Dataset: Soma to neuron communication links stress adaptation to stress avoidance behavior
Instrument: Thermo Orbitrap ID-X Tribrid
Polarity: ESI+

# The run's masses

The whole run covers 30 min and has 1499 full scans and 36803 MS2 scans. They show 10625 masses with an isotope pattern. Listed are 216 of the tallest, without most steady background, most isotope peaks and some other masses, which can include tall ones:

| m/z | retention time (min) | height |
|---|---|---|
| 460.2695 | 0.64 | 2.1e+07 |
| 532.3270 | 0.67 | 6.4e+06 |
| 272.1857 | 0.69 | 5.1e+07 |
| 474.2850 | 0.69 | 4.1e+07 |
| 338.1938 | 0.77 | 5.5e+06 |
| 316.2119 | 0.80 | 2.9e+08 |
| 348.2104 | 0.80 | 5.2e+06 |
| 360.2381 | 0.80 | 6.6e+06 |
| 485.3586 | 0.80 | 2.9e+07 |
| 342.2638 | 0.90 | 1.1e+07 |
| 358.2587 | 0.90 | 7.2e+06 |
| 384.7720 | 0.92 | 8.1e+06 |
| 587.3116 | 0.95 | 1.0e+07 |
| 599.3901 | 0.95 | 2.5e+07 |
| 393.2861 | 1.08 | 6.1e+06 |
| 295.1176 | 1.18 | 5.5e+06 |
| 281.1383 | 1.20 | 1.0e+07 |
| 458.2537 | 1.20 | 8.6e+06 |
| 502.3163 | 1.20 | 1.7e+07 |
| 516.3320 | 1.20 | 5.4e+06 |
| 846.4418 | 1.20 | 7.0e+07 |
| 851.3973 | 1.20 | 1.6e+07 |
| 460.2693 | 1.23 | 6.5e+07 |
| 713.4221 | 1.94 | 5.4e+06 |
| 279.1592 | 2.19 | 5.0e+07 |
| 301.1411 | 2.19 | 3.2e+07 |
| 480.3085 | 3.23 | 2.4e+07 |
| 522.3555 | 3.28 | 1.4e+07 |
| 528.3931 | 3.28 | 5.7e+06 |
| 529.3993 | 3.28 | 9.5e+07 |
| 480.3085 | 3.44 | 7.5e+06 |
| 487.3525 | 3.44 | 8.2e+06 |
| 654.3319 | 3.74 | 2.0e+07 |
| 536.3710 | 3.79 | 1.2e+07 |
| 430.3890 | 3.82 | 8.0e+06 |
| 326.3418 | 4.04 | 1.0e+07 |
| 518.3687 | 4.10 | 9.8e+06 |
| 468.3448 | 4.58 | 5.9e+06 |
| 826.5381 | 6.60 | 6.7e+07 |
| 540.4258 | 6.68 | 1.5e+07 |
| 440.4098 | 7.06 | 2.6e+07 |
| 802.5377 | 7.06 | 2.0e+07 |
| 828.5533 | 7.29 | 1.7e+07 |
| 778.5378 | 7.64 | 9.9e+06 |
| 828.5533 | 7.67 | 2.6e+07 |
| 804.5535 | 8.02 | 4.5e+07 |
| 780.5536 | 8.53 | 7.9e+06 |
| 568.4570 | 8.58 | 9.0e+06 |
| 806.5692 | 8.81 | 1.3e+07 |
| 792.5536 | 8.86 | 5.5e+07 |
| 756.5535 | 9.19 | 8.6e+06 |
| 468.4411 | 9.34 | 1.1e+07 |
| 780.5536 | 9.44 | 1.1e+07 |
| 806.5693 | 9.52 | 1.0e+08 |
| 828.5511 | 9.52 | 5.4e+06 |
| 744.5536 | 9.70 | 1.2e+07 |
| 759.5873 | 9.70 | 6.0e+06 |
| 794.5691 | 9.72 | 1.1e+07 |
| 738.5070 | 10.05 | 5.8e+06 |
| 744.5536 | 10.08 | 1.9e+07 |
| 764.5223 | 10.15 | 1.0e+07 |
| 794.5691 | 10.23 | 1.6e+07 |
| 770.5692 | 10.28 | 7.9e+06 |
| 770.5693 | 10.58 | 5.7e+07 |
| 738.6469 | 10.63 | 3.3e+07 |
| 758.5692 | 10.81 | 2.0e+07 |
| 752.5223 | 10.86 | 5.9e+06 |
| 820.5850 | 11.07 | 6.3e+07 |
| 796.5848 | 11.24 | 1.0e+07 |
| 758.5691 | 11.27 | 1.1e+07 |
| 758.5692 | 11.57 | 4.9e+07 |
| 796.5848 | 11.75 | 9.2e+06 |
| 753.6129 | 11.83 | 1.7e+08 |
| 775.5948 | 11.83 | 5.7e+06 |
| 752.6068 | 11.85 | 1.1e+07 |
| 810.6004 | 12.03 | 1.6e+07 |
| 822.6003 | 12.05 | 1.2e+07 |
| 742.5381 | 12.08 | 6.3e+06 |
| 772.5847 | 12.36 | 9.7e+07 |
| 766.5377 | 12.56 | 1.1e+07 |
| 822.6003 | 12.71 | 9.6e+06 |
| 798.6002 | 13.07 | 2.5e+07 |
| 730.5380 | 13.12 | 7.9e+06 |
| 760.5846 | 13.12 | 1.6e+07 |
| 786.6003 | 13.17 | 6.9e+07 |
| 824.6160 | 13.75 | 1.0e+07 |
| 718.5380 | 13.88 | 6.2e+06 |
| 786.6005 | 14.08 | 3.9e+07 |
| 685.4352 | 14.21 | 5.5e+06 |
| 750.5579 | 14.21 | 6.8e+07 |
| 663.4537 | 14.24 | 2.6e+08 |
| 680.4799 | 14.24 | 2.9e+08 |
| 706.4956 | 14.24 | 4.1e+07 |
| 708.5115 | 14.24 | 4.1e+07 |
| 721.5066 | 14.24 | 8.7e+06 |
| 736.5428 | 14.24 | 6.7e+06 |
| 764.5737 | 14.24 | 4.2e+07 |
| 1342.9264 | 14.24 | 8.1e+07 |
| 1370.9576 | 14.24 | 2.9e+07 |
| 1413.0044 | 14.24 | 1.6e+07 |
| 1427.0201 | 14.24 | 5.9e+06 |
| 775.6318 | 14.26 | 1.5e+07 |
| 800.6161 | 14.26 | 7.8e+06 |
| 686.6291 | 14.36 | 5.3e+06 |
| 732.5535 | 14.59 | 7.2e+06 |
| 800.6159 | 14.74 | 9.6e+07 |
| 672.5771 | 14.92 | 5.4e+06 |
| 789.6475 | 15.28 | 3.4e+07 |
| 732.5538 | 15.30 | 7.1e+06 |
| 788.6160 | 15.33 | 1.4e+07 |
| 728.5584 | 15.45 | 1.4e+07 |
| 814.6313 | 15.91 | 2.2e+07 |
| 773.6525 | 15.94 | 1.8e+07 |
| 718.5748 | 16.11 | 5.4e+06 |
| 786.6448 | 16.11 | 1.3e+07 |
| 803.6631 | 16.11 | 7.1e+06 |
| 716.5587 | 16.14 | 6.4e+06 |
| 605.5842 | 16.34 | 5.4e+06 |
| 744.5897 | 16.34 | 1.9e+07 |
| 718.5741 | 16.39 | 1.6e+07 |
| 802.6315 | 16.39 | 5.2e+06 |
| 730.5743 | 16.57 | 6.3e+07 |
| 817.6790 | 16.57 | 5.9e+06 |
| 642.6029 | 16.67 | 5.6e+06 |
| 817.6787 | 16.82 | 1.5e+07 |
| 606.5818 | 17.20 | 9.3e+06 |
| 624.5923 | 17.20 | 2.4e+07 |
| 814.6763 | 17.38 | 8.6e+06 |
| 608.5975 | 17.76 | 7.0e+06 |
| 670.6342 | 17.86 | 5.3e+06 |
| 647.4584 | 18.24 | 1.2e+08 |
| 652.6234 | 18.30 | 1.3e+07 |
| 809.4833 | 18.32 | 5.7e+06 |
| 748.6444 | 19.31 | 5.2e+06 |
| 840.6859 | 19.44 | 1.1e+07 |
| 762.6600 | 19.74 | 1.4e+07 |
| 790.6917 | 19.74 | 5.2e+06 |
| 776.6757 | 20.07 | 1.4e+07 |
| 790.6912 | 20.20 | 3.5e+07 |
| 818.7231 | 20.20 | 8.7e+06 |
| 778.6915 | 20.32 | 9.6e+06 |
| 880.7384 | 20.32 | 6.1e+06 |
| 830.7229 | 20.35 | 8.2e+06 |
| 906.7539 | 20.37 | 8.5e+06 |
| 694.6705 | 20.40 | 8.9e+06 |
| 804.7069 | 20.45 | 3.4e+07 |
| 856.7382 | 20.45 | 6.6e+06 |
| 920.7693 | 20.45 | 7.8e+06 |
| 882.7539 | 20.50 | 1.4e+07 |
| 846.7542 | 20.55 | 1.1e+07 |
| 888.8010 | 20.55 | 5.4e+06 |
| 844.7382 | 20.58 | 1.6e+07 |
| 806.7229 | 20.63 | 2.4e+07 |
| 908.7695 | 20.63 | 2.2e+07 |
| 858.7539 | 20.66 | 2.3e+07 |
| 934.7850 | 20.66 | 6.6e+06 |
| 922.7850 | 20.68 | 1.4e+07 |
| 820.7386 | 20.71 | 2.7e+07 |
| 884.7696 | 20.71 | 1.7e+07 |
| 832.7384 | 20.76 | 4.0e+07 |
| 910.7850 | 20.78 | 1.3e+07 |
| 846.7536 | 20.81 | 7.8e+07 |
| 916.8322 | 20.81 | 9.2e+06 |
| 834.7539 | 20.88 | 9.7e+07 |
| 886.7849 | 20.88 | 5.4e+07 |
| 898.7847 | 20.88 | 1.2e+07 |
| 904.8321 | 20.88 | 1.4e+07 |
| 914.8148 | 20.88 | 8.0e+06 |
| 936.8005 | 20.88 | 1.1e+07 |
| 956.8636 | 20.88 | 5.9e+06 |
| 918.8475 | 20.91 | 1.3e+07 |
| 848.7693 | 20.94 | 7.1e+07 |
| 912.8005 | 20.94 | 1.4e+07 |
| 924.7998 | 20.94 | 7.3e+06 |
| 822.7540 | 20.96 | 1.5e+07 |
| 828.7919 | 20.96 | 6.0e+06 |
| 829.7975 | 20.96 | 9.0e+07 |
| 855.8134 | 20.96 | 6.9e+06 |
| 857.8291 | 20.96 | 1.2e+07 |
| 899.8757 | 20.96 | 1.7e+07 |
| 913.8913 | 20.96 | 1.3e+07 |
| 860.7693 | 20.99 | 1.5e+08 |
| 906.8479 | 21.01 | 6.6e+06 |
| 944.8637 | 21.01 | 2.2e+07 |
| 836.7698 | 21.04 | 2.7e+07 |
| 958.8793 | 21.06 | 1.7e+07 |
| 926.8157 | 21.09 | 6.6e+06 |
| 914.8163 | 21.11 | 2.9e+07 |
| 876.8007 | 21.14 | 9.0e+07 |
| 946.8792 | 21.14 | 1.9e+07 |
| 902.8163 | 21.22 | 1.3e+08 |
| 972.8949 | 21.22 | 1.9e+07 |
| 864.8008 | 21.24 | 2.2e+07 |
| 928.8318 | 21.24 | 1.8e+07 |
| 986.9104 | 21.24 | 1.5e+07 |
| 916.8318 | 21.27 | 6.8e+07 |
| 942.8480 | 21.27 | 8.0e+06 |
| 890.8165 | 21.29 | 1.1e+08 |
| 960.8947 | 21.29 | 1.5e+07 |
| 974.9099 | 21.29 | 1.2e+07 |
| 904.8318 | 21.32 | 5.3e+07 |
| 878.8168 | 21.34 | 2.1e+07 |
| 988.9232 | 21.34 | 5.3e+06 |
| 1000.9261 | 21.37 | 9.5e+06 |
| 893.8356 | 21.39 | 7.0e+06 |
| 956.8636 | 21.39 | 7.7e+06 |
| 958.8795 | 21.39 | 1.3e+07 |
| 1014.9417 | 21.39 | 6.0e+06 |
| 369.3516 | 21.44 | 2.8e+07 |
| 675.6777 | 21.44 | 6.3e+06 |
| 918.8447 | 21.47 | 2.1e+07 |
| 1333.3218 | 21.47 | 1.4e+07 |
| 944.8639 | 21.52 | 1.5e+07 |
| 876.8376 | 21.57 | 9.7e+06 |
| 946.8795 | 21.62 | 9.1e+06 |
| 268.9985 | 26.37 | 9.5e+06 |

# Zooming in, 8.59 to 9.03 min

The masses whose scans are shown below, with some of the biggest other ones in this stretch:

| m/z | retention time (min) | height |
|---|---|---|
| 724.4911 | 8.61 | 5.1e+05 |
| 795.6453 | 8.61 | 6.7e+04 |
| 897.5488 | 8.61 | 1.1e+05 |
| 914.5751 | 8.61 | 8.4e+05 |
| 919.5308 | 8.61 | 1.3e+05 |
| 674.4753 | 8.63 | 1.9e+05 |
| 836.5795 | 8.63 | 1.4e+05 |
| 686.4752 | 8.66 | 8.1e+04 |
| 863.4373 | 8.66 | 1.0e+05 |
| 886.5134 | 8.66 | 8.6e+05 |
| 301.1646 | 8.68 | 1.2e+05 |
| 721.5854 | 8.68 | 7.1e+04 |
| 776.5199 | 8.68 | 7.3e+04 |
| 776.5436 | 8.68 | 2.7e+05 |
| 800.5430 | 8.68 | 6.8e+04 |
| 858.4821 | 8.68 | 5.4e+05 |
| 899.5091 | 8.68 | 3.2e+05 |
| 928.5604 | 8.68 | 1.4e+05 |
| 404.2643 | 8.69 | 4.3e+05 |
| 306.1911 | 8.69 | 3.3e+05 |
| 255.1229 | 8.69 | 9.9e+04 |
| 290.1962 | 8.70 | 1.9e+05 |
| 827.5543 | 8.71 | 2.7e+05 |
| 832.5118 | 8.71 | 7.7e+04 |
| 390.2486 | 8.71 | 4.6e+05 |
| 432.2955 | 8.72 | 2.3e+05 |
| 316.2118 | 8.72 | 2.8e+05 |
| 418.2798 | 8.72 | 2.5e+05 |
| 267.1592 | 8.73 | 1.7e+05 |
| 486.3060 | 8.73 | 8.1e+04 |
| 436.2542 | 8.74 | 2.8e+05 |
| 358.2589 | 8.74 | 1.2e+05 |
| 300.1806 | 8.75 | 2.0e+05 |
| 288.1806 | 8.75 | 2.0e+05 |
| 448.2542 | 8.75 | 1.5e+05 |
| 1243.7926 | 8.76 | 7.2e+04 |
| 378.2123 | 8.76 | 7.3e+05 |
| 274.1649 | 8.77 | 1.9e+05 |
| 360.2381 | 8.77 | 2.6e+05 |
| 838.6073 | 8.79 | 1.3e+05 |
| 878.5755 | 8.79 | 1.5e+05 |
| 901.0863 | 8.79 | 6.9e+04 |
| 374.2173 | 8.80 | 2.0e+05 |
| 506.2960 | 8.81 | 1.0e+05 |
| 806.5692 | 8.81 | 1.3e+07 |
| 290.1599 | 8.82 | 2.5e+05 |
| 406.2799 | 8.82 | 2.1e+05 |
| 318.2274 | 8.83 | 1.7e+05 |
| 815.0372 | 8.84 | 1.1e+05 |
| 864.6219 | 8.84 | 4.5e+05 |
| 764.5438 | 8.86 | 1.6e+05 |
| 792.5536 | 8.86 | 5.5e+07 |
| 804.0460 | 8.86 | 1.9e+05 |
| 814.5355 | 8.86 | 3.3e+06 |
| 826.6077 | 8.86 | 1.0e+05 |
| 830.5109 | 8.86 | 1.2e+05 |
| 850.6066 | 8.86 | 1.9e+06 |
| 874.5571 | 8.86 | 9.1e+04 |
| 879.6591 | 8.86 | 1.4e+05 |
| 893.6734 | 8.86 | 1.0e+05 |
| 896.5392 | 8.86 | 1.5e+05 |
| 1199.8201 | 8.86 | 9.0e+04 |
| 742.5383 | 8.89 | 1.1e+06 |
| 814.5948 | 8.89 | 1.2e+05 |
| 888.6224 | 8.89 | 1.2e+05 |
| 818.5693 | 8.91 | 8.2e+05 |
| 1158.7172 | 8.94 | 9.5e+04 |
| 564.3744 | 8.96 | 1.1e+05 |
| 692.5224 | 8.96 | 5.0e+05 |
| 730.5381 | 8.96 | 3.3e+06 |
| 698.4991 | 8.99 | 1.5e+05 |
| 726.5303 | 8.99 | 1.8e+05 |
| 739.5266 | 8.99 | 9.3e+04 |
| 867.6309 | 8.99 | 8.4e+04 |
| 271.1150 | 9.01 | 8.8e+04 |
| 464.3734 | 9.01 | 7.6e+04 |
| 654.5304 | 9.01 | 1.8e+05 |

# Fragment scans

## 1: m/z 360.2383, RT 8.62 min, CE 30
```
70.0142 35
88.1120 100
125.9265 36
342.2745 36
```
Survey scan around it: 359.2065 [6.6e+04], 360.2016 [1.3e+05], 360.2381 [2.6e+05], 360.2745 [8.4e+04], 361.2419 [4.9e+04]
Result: Best ion formula, uncertain: C18H34NO6+. This scan alone may not settle the call. Some main peaks are unassigned, so the spectrum may be mixed. The spectrum may be mixed.

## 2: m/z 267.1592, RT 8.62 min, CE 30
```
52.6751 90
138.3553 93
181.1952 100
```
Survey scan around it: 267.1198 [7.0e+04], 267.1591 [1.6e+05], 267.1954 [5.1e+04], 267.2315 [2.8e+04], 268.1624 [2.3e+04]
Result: Best ion formula, uncertain: C15H23O4+. This scan alone may not settle the call. Some main peaks are unassigned, so the spectrum may be mixed.

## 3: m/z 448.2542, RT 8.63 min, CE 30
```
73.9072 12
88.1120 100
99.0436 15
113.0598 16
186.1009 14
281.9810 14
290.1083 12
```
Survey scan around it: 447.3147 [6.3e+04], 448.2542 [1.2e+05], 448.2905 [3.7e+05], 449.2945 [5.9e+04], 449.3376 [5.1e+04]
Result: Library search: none. No formula scored well. Fragments with one fitting formula: 113.0598 C6H9O2+, 99.0436 C5H7O2+, 88.1120 C5H14N+. The spectrum may be mixed.

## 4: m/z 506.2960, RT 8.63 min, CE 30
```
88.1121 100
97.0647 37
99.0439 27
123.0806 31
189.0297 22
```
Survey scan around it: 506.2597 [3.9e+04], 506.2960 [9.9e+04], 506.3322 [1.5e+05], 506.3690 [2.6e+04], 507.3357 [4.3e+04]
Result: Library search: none. No formula scored well. Fragments with one fitting formula: 123.0806 C8H11O+, 99.0439 C5H7O2+, 97.0647 C6H9O+, 88.1121 C5H14N+. The spectrum may be mixed.

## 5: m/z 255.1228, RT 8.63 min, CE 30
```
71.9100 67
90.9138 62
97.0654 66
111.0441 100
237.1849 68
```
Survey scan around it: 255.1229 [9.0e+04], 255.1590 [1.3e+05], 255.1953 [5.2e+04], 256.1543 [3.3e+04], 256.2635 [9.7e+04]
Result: Best ion formula, uncertain: C13H19O5+. This ion alone may not settle the call. Some main peaks are unassigned, so the spectrum may be mixed. The spectrum may be mixed.

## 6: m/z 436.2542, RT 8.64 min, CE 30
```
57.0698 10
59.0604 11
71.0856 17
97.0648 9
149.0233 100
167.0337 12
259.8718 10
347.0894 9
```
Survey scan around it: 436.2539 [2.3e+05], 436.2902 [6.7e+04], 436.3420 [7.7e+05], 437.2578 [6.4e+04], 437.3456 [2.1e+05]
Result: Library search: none. No formula scored well. Fragments with one fitting formula: 97.0648 C6H9O+, 71.0856 C5H11+, 59.0604 C2H7N2+, 57.0698 C4H9+. The spectrum may be mixed.

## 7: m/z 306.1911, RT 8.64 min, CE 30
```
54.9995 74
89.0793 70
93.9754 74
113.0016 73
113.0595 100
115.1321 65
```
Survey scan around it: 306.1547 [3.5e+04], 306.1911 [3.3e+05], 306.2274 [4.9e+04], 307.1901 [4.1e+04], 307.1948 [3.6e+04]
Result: Best ion formula, uncertain: C14H28NO6+. This scan alone may not settle the call. Some main peaks are unassigned, so the spectrum may be mixed.

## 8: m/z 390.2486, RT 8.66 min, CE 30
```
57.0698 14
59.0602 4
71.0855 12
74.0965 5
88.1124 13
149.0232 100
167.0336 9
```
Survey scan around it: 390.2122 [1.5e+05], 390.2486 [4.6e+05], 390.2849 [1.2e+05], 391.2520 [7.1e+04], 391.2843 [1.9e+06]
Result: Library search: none. No formula scored well. Fragments with one fitting formula: 88.1124 C5H14N+, 71.0855 C5H11+, 57.0698 C4H9+.

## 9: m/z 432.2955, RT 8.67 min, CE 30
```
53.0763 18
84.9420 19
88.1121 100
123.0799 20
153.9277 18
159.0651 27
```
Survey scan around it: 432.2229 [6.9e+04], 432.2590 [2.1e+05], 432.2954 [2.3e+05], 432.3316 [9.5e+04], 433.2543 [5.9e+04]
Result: Best ion formula, uncertain: C22H42NO7+. This scan alone may not settle the call. The spectrum may be mixed.
Peak formulas, by exact mass: m/z 159.0651 C7H11O4+; m/z 123.0799 C8H11O+; m/z 88.1121 C5H14N+

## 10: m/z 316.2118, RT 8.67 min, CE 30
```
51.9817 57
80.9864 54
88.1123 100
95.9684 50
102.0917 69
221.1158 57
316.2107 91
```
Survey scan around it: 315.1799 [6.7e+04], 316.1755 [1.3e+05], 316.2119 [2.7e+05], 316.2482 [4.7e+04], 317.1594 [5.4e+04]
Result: Best ion formula, uncertain: C16H30NO5+.

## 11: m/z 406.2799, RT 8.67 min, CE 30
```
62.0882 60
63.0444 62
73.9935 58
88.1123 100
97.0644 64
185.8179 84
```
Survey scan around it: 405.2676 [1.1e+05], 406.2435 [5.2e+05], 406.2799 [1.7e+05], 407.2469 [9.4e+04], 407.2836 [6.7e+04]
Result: Best ion formula, uncertain: C20H40NO7+. This ion alone may not settle the call. The spectrum may be mixed.
Peak formulas, by exact mass: m/z 97.0644 C6H9O+; m/z 88.1123 C5H14N+; m/z 63.0444 C2H7O2+

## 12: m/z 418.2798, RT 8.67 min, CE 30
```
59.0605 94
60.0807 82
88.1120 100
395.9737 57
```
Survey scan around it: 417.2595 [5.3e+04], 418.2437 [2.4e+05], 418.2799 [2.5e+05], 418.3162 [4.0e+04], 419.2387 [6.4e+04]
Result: Best ion formula, uncertain: C21H40NO7+. This scan alone may not settle the call. The spectrum may be mixed.
Peak formulas, by exact mass: m/z 88.1120 C5H14N+; m/z 60.0807 C3H10N+

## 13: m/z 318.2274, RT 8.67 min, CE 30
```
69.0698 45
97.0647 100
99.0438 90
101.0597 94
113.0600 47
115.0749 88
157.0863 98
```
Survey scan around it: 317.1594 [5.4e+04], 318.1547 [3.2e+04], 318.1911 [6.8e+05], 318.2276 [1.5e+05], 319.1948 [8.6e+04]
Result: Best ion formula, uncertain: C16H32NO5+. The spectrum may be mixed.
Peak formulas, by exact mass: m/z 157.0863 C8H13O3+; m/z 115.0749 C6H11O2+; m/z 113.0600 C6H9O2+; m/z 101.0597 C5H9O2+; m/z 99.0438 C5H7O2+; m/z 97.0647 C6H9O+; m/z 69.0698 C5H9+

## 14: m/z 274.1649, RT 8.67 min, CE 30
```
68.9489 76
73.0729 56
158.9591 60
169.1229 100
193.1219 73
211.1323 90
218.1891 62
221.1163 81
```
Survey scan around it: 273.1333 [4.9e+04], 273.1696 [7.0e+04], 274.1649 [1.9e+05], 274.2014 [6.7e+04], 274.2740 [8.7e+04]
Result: Composition C13H24NO5+; not identified further. This scan alone may not settle the call.
Peak formulas, by exact mass: m/z 221.1163 C13H17O3+; m/z 211.1323 C12H19O3+; m/z 193.1219 C12H17O2+; m/z 169.1229 C10H17O2+

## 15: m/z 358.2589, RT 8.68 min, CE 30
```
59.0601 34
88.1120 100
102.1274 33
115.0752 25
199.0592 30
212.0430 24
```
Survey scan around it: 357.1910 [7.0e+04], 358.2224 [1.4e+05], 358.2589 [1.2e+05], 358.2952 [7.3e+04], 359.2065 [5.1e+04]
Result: Best ion formula, uncertain: C19H36NO5+. This ion alone may not settle the call. The spectrum may be mixed.
Peak formulas, by exact mass: m/z 115.0752 C6H11O2+; m/z 102.1274 C6H16N+; m/z 88.1120 C5H14N+

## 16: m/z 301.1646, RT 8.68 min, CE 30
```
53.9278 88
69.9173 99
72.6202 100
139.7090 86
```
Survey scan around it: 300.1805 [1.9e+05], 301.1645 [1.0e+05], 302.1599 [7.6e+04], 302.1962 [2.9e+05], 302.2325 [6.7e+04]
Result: Best ion formula, uncertain: C15H25O6+. This ion alone may not settle the call. Some main peaks are unassigned, so the spectrum may be mixed.

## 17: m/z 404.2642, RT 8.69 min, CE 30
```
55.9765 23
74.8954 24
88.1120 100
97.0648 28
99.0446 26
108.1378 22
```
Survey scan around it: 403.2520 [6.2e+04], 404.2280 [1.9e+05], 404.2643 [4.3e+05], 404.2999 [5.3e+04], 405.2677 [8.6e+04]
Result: Best ion formula, uncertain: C20H38NO7+.
Peak formulas, by exact mass: m/z 99.0446 C5H7O2+; m/z 97.0648 C6H9O+; m/z 88.1120 C5H14N+

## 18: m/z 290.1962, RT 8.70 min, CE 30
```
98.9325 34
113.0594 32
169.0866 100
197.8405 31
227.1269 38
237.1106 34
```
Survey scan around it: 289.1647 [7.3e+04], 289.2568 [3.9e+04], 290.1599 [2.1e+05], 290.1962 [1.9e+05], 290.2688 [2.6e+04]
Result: Best ion formula, uncertain: C14H28NO5+. This scan alone may not settle the call. Some main peaks are unassigned, so the spectrum may be mixed. The spectrum may be mixed.

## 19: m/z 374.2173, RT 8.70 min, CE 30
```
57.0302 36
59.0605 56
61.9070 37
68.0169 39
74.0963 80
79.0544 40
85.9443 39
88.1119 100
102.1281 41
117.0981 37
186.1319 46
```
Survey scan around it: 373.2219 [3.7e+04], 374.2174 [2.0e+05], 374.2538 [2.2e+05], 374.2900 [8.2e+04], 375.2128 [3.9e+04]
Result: Best ion formula, uncertain: C18H32NO7+. This scan alone may not settle the call. The spectrum may be mixed.

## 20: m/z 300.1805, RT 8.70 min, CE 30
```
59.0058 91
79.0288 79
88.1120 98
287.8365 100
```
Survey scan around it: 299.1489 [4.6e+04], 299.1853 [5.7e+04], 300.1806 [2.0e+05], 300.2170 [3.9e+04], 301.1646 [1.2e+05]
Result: Composition C15H26NO5+; not identified further. This scan alone may not settle the call. Some main peaks are unassigned, so the spectrum may be mixed.

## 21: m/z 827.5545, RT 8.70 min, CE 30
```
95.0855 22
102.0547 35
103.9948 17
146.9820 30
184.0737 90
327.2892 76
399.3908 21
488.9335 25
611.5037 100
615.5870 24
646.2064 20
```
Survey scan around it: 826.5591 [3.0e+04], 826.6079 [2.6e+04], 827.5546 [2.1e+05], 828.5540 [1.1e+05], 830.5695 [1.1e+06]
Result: Best ion formula, uncertain: C44H80N2O10P+. This ion alone may not settle the call.
Peak formulas, by exact mass: m/z 327.2892 C20H39O3+; m/z 184.0737 C5H15NO4P+; m/z 102.0547 C4H8NO2+; m/z 95.0855 C7H11+

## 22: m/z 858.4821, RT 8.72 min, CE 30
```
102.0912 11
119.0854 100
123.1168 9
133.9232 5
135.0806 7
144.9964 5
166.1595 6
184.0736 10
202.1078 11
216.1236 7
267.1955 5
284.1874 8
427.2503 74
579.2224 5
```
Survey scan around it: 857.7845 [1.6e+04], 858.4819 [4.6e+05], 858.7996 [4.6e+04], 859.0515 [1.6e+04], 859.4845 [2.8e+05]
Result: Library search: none. No formula scored well. Fragments with one fitting formula: 135.0806 C9H11O+, 123.1168 C9H15+, 119.0854 C9H11+, 102.0912 C5H12NO+.

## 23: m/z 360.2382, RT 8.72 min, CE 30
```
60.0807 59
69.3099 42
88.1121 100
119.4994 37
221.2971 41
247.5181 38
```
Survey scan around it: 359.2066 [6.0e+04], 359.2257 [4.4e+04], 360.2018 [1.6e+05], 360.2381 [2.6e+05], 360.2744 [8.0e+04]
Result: Best ion formula, uncertain: C18H34NO6+.
Peak formulas, by exact mass: m/z 88.1121 C5H14N+; m/z 60.0807 C3H10N+

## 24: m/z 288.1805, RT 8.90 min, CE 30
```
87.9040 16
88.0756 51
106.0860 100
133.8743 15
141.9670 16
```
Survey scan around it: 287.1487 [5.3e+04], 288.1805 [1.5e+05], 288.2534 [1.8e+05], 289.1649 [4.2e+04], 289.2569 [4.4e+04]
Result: Composition C14H26NO5+; not identified further.
Peak formulas, by exact mass: m/z 106.0860 C4H12NO2+; m/z 88.0756 C4H10NO+

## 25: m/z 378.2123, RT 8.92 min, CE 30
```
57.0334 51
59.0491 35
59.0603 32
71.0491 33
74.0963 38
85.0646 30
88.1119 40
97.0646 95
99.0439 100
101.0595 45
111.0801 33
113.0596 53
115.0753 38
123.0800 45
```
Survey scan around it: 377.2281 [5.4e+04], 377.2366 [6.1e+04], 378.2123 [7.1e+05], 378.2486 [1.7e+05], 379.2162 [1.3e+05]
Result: Composition C17H32NO8+; not identified further.
Peak formulas, by exact mass: m/z 123.0800 C8H11O+; m/z 115.0753 C6H11O2+; m/z 113.0596 C6H9O2+; m/z 111.0801 C7H11O+; m/z 101.0595 C5H9O2+; m/z 99.0439 C5H7O2+; m/z 97.0646 C6H9O+; m/z 85.0646 C5H9O+; m/z 71.0491 C4H7O+; m/z 59.0491 C3H7O+; m/z 57.0334 C3H5O+

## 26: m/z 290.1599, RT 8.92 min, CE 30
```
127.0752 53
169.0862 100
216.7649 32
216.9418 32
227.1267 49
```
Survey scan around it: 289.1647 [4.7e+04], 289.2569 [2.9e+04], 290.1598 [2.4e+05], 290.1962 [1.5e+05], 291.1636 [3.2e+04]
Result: Composition C13H24NO6+; not identified further.
Possible structures for C13H23NO6 [M+H]+ (probability): diethyl 2-[(2S)-4-methyl-1-nitropentan-2-yl]propanedioate, CCOC(=O)C(C(=O)OCC)C(CC(C)C)C[N+](=O)[O-], p=0.18; something else, p=0.82
Peak formulas, by exact mass: m/z 227.1267 C12H19O4+; m/z 169.0862 C9H13O3+; m/z 127.0752 C7H11O2+

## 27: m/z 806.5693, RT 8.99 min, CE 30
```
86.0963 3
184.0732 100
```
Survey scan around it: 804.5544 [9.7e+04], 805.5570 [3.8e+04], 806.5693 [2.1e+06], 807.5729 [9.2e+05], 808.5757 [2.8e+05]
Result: Lipid PC 38:6 (C46H80NO8P, [M+H]+); chains and positions are not fixed.
Peak formulas, by exact mass: m/z 184.0732 C5H15NO4P+

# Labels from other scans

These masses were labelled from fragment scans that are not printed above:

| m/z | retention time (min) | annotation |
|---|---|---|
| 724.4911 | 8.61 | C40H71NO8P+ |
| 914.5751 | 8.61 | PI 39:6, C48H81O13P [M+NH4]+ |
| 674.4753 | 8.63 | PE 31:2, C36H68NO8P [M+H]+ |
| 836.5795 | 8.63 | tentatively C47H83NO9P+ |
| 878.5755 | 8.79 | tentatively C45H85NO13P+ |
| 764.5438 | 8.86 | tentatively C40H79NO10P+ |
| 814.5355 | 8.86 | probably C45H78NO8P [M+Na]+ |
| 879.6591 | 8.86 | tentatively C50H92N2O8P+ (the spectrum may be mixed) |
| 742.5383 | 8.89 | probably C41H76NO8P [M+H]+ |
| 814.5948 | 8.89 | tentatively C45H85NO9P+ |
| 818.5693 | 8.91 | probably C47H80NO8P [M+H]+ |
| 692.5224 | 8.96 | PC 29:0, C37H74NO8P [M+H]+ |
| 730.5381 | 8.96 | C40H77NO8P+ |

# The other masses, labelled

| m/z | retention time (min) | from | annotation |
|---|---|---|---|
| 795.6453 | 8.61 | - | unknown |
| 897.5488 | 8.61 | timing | probably [M+H]+ of the molecule that gives 914.5751 (PI 39:6) |
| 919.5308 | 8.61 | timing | probably [M+Na]+ of the molecule that gives 914.5751 (PI 39:6) |
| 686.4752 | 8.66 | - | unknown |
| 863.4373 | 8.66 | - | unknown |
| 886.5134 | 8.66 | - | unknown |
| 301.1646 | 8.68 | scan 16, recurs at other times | tentatively C15H25O6+ (the spectrum may be mixed) (perhaps background, or a peak's tail) |
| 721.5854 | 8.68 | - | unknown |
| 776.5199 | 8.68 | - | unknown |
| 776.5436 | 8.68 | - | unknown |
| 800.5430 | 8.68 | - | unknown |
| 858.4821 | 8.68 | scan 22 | unknown |
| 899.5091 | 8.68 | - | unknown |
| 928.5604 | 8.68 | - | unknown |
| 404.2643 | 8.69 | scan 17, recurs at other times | tentatively C20H38NO7+ (perhaps background, or a peak's tail) |
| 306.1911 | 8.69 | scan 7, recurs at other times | tentatively C14H28NO6+ (the spectrum may be mixed) (perhaps background, or a peak's tail) |
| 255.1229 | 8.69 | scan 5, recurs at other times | tentatively C13H19O5+ (the spectrum may be mixed) (perhaps background, or a peak's tail) |
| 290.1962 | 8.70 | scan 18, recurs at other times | tentatively C14H28NO5+ (the spectrum may be mixed) (perhaps background, or a peak's tail) |
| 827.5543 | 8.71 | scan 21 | tentatively C44H80N2O10P+ |
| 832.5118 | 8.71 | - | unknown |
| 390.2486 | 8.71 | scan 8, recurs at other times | unknown (perhaps background, or a peak's tail) |
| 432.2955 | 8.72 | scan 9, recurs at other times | tentatively C22H42NO7+ (the spectrum may be mixed) (perhaps background, or a peak's tail) |
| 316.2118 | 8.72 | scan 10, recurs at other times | tentatively C16H30NO5+ (perhaps background, or a peak's tail) |
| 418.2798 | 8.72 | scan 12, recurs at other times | tentatively C21H40NO7+ (the spectrum may be mixed) (perhaps background, or a peak's tail) |
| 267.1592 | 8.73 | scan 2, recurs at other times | tentatively C15H23O4+ (the spectrum may be mixed) (perhaps background, or a peak's tail) |
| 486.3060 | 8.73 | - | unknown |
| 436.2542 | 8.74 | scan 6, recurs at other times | unknown (perhaps background, or a peak's tail) |
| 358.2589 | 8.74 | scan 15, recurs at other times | tentatively C19H36NO5+ (the spectrum may be mixed) (perhaps background, or a peak's tail) |
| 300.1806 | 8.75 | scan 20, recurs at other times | probably C15H26NO5+ (the spectrum may be mixed) (perhaps background, or a peak's tail) |
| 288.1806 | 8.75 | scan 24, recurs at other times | C14H26NO5+ (perhaps background, or a peak's tail) |
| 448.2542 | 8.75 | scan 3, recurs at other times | unknown (perhaps background, or a peak's tail) |
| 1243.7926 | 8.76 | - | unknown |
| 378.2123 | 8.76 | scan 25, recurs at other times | C17H32NO8+ (perhaps background, or a peak's tail) |
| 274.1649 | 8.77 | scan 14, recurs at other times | probably C13H24NO5+ (perhaps background, or a peak's tail) |
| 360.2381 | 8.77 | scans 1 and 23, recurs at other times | tentatively C18H34NO6+ (the spectrum may be mixed) (perhaps background, or a peak's tail) |
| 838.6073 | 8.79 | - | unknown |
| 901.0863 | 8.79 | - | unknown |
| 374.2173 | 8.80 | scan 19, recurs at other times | tentatively C18H32NO7+ (the spectrum may be mixed) (perhaps background, or a peak's tail) |
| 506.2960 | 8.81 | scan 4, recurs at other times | unknown (perhaps background, or a peak's tail) |
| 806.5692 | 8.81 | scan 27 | PC 38:6, C46H80NO8P [M+H]+ |
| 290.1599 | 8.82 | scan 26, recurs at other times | C13H24NO6+ (perhaps background, or a peak's tail) |
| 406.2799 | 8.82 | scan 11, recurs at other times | tentatively C20H40NO7+ (the spectrum may be mixed) (perhaps background, or a peak's tail) |
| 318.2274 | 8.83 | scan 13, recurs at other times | tentatively C16H32NO5+ (the spectrum may be mixed) (perhaps background, or a peak's tail) |
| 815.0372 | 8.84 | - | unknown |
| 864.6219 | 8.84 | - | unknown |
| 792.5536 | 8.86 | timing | probably [M+H]+ of the molecule that gives 814.5355 (C45H78NO8P) |
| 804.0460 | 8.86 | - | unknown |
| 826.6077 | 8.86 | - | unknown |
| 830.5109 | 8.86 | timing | probably [M+K]+ of the molecule that gives 814.5355 (C45H78NO8P) |
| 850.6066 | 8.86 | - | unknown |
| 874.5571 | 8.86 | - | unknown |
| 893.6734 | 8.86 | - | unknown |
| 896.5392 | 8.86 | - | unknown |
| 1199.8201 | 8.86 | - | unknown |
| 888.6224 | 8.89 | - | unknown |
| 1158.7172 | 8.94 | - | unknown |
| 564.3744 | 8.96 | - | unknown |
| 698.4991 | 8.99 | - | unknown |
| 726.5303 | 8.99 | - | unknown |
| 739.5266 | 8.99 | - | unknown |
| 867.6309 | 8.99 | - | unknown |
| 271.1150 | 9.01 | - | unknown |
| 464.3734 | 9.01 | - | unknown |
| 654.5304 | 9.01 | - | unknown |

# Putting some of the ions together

- At 8.61 min, 3 masses probably come from one molecule, PI 39:6 (C48H81O13P): 914.5751 [M+NH4]+, 897.5488 [M+H]+ and 919.5308 [M+Na]+.
- At 8.86 min, 3 masses probably come from one molecule, C45H78NO8P: 814.5355 [M+Na]+, 792.5536 [M+H]+ and 830.5109 [M+K]+.